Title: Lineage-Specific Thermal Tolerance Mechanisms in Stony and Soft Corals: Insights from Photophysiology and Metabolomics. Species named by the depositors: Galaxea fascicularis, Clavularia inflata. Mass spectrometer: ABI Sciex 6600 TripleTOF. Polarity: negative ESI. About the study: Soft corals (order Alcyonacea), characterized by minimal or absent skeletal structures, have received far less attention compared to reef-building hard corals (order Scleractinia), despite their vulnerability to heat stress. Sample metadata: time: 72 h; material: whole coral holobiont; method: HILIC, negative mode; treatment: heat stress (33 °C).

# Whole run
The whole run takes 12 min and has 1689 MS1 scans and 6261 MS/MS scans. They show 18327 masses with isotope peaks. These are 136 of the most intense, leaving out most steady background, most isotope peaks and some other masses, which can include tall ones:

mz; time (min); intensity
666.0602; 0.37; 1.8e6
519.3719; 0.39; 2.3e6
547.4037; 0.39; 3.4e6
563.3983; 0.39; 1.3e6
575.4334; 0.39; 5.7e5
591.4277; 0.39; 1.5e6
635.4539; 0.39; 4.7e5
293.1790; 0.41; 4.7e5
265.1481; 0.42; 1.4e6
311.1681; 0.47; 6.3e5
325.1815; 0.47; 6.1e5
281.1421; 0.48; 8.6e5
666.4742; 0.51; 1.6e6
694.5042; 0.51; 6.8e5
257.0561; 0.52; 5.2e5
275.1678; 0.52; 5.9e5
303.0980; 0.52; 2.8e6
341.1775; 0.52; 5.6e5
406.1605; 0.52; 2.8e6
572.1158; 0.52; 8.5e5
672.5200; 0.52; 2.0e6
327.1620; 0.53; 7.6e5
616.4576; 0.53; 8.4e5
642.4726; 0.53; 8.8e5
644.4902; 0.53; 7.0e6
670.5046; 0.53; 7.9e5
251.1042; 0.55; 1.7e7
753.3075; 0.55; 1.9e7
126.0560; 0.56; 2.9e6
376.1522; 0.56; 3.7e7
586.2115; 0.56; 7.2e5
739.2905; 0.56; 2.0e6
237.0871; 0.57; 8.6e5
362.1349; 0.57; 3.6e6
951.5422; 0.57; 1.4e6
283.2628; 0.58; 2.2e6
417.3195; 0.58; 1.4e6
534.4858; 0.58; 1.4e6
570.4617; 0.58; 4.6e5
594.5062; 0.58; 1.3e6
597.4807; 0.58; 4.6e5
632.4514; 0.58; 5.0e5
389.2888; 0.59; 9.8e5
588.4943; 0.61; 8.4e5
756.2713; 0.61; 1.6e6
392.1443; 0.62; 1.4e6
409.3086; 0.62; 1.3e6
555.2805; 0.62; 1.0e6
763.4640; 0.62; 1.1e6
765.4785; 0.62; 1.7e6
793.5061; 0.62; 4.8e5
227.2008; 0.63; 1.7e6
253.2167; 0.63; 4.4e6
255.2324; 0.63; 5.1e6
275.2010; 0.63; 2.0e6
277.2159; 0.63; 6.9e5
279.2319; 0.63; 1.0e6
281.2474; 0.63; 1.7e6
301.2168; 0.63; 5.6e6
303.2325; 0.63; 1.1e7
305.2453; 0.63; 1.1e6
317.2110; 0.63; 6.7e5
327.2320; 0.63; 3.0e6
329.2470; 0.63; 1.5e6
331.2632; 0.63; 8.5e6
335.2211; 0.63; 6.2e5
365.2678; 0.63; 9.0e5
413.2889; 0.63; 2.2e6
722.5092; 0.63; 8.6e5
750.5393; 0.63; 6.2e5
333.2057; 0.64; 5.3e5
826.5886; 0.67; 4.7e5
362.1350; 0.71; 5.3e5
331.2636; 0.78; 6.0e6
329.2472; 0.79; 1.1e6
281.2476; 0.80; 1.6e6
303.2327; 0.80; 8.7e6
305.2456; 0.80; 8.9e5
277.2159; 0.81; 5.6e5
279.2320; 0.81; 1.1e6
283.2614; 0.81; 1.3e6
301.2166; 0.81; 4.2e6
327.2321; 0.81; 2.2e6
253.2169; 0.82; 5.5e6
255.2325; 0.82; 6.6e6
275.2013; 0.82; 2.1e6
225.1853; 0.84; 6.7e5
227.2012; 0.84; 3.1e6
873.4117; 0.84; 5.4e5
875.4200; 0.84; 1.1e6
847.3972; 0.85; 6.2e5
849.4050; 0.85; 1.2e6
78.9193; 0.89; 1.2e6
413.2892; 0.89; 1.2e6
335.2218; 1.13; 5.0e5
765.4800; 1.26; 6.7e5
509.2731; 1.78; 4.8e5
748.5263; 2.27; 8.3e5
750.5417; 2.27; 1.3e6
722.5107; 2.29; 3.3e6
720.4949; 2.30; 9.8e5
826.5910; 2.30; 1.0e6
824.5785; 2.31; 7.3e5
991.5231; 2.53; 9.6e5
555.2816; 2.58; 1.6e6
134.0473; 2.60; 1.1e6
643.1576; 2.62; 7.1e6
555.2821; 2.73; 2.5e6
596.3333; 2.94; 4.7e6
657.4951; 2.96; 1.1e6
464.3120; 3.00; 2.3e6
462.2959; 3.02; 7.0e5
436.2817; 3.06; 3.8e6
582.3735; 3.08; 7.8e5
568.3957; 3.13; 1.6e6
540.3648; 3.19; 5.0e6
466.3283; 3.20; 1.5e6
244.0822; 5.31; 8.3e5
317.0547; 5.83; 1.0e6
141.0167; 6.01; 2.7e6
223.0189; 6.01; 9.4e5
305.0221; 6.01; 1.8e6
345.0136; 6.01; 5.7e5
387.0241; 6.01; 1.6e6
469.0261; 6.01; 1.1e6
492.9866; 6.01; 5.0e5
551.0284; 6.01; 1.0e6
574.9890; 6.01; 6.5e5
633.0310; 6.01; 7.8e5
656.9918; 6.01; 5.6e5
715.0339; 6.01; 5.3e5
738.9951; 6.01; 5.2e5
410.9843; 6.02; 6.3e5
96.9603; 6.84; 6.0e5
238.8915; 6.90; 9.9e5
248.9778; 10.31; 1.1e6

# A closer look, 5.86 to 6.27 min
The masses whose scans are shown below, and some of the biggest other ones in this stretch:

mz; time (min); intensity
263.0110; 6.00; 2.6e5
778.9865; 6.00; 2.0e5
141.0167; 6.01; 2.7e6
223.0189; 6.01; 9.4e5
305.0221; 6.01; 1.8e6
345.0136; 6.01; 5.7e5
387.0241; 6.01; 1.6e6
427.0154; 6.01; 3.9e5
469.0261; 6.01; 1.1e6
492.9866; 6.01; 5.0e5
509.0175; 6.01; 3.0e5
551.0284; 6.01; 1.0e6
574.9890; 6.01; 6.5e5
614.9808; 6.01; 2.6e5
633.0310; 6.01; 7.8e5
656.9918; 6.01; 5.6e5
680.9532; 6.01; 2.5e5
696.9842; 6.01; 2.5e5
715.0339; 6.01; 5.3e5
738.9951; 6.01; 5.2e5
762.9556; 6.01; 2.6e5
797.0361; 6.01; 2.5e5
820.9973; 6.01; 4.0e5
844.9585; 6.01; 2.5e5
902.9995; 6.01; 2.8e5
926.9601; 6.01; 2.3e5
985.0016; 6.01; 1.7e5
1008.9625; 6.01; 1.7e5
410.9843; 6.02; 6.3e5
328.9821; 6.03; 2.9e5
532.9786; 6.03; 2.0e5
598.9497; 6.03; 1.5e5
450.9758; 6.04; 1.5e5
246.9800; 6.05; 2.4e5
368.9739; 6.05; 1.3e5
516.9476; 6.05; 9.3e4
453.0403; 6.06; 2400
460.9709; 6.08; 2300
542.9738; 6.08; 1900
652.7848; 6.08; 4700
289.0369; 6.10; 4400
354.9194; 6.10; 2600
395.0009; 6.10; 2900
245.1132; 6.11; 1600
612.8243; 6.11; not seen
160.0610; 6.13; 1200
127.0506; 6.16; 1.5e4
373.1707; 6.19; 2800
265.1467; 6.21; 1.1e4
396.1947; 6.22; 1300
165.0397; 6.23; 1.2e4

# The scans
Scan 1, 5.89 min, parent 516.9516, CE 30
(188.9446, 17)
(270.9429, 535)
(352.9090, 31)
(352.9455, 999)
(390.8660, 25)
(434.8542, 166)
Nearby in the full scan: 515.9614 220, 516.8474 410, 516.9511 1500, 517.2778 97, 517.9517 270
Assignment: Reads as inorganic or metal-containing ion. Estimated probability 0.80.

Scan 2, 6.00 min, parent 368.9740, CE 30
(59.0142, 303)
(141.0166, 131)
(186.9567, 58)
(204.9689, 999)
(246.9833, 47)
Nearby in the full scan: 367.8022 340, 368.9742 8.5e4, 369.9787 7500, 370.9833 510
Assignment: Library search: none. Formula: undetermined. Small ions: 59.0142 C2H3O2-.

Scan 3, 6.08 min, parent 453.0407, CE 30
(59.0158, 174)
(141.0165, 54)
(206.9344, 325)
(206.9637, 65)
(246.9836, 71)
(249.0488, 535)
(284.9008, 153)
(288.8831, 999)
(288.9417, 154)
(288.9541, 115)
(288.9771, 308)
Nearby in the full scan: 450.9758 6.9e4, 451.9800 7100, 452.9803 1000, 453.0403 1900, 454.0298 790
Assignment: Reads as inorganic or metal-containing ion. This scan alone may not settle the call. Estimated probability 0.62. The spectrum may be mixed.

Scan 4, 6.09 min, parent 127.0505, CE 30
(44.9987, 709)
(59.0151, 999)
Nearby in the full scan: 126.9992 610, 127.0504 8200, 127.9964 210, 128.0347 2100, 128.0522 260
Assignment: Ion formula C5H7N2O2-; adduct and structure open. This scan alone may not settle the call.

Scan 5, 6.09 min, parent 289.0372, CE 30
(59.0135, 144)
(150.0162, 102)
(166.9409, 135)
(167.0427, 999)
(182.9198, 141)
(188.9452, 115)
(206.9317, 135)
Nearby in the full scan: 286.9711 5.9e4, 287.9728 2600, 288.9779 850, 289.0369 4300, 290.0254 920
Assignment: Reads as inorganic or metal-containing ion. This scan alone may not settle the call. Estimated probability 0.78.

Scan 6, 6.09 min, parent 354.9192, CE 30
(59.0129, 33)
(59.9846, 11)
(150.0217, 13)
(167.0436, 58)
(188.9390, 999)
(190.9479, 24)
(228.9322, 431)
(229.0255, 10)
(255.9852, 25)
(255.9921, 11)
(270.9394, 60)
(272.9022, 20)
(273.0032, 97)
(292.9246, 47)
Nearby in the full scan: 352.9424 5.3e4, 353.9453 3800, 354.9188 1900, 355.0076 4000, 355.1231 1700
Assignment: Reads as inorganic or metal-containing ion. Estimated probability 0.80. The spectrum may be mixed.

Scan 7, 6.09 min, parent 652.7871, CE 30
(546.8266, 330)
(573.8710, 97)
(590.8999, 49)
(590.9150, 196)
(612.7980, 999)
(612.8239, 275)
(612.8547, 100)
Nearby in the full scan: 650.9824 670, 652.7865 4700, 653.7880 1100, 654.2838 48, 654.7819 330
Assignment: Reads as inorganic or metal-containing ion. Estimated probability 0.80.

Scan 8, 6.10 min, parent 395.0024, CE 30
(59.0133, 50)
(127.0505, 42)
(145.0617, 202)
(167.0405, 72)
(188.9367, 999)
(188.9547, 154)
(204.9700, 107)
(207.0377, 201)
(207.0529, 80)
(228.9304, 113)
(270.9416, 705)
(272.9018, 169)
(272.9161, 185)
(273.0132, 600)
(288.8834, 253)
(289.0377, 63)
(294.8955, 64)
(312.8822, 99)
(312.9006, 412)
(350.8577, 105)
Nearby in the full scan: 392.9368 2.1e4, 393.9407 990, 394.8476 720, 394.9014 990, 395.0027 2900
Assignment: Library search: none. Formula: undetermined. Small ions: 145.0617 C5H9N2O3-, 59.0133 C2H3O2-.

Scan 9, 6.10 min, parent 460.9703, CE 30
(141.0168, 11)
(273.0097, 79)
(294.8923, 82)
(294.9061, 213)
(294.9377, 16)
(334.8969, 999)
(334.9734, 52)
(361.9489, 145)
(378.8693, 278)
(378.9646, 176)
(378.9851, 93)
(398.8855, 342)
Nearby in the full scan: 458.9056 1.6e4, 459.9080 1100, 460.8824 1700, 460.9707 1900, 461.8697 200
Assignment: Reads as inorganic or metal-containing ion. This scan alone may not settle the call. Estimated probability 0.78. The spectrum may be mixed.

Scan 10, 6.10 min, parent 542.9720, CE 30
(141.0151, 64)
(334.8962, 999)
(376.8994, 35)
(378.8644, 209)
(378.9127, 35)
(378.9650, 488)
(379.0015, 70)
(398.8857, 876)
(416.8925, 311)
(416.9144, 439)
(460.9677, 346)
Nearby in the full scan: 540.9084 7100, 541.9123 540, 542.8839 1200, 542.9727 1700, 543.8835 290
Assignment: Reads as inorganic or metal-containing ion. Estimated probability 0.80.

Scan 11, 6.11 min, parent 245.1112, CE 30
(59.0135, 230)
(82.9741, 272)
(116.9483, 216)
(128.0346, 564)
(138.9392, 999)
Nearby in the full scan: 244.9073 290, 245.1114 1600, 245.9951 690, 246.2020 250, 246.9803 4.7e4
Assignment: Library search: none. Formula: undetermined. Small ions: 59.0135 C2H3O2-.

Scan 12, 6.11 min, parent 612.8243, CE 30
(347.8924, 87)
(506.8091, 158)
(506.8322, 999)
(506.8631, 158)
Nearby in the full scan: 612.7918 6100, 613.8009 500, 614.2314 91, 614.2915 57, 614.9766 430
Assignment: Best ion formula, uncertain: C12H8BrO20P2-.

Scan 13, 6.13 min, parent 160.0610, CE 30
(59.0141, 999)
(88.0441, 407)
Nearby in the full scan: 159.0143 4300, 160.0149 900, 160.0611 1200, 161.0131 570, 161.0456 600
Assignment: Ion formula C6H10NO4-; adduct and structure open. Estimated probability 0.97.

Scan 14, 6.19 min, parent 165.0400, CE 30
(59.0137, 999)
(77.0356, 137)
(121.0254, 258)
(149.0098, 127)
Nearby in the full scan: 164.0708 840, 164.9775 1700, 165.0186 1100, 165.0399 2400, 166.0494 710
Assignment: Assigned ions: 149.0098 C4H5O6-, 59.0137 C2H3O2-. Ion formula C5H9O6-; adduct and structure open. Estimated probability 0.98.
Ranked candidates: Xylonic acid, O=C(O)C(O)C(O)C(O)CO as [M-H]-: 0.08; Xylan,Birch, OC1OC(O)C(O)C(O)C1O as [M-H]-: 0.05; Glycolaldehyde dimer, OC1COC(O)CO1 as [M+HCOO]-: 0.03; not listed: 0.84

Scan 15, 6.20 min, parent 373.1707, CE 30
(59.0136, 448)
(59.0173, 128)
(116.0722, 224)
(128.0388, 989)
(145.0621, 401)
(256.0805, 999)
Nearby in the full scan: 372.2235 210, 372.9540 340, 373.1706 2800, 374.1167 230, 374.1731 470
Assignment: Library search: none. Formula: undetermined. Small ions: 116.0722 C5H10NO2-, 59.0136 C2H3O2-.

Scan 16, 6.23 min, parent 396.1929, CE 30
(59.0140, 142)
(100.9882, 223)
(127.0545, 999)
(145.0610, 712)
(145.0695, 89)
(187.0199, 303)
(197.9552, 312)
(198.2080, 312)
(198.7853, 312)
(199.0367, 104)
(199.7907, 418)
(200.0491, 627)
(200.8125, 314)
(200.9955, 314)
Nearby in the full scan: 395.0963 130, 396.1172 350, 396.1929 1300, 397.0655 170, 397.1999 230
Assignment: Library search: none. Formula: undetermined. Small ions: 145.0610 C5H9N2O3-, 127.0545 C10H7-, 59.0140 C2H3O2-.

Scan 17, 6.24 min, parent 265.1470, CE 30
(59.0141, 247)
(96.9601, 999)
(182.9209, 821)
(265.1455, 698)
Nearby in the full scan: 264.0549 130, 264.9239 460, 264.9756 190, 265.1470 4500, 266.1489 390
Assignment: Assigned product ions: 96.9601 HO4S-, 59.0141 C2H3O2-. Likely formula C12H26O4S ([M-H]-, ion C12H25O4S-). Estimated probability 0.95. Class: Organic sulfuric acids and derivatives.

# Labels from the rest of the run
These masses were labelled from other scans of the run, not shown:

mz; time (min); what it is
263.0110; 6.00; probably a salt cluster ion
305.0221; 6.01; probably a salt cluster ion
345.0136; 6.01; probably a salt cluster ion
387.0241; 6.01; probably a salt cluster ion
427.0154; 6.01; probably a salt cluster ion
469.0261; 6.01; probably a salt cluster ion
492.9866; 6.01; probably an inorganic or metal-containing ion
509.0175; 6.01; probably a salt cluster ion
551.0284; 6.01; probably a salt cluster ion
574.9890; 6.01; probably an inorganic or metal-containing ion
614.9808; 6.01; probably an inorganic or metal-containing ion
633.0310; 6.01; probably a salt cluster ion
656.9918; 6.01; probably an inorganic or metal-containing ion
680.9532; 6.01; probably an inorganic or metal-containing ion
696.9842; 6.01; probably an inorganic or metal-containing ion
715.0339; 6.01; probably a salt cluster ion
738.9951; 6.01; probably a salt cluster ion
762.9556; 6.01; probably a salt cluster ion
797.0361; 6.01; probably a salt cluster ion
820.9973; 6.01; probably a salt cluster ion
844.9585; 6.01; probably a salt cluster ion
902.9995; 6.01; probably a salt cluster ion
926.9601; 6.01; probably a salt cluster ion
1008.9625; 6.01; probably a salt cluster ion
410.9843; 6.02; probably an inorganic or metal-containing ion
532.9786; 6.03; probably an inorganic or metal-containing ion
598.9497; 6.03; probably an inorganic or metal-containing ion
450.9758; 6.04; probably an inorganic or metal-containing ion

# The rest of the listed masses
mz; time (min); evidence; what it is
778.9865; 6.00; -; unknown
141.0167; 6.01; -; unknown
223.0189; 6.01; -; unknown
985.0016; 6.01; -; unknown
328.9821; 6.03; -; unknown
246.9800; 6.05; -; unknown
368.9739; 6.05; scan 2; unknown
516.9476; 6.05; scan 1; probably an inorganic or metal-containing ion
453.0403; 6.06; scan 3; probably an inorganic or metal-containing ion
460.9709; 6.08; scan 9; probably an inorganic or metal-containing ion
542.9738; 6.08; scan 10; probably an inorganic or metal-containing ion
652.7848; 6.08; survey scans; probably an isotope peak of 652.4407
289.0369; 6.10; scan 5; probably an inorganic or metal-containing ion
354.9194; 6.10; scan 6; probably an inorganic or metal-containing ion
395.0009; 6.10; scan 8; unknown
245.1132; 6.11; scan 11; unknown
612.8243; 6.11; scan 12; tentatively C12H8BrO20P2- (not in the survey scan, so doubtful)
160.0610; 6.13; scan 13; C6H10NO4-
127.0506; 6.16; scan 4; probably C5H7N2O2-
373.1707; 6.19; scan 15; unknown
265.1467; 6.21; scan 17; probably C12H26O4S [M-H]-
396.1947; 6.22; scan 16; unknown
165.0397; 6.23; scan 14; C5H9O6-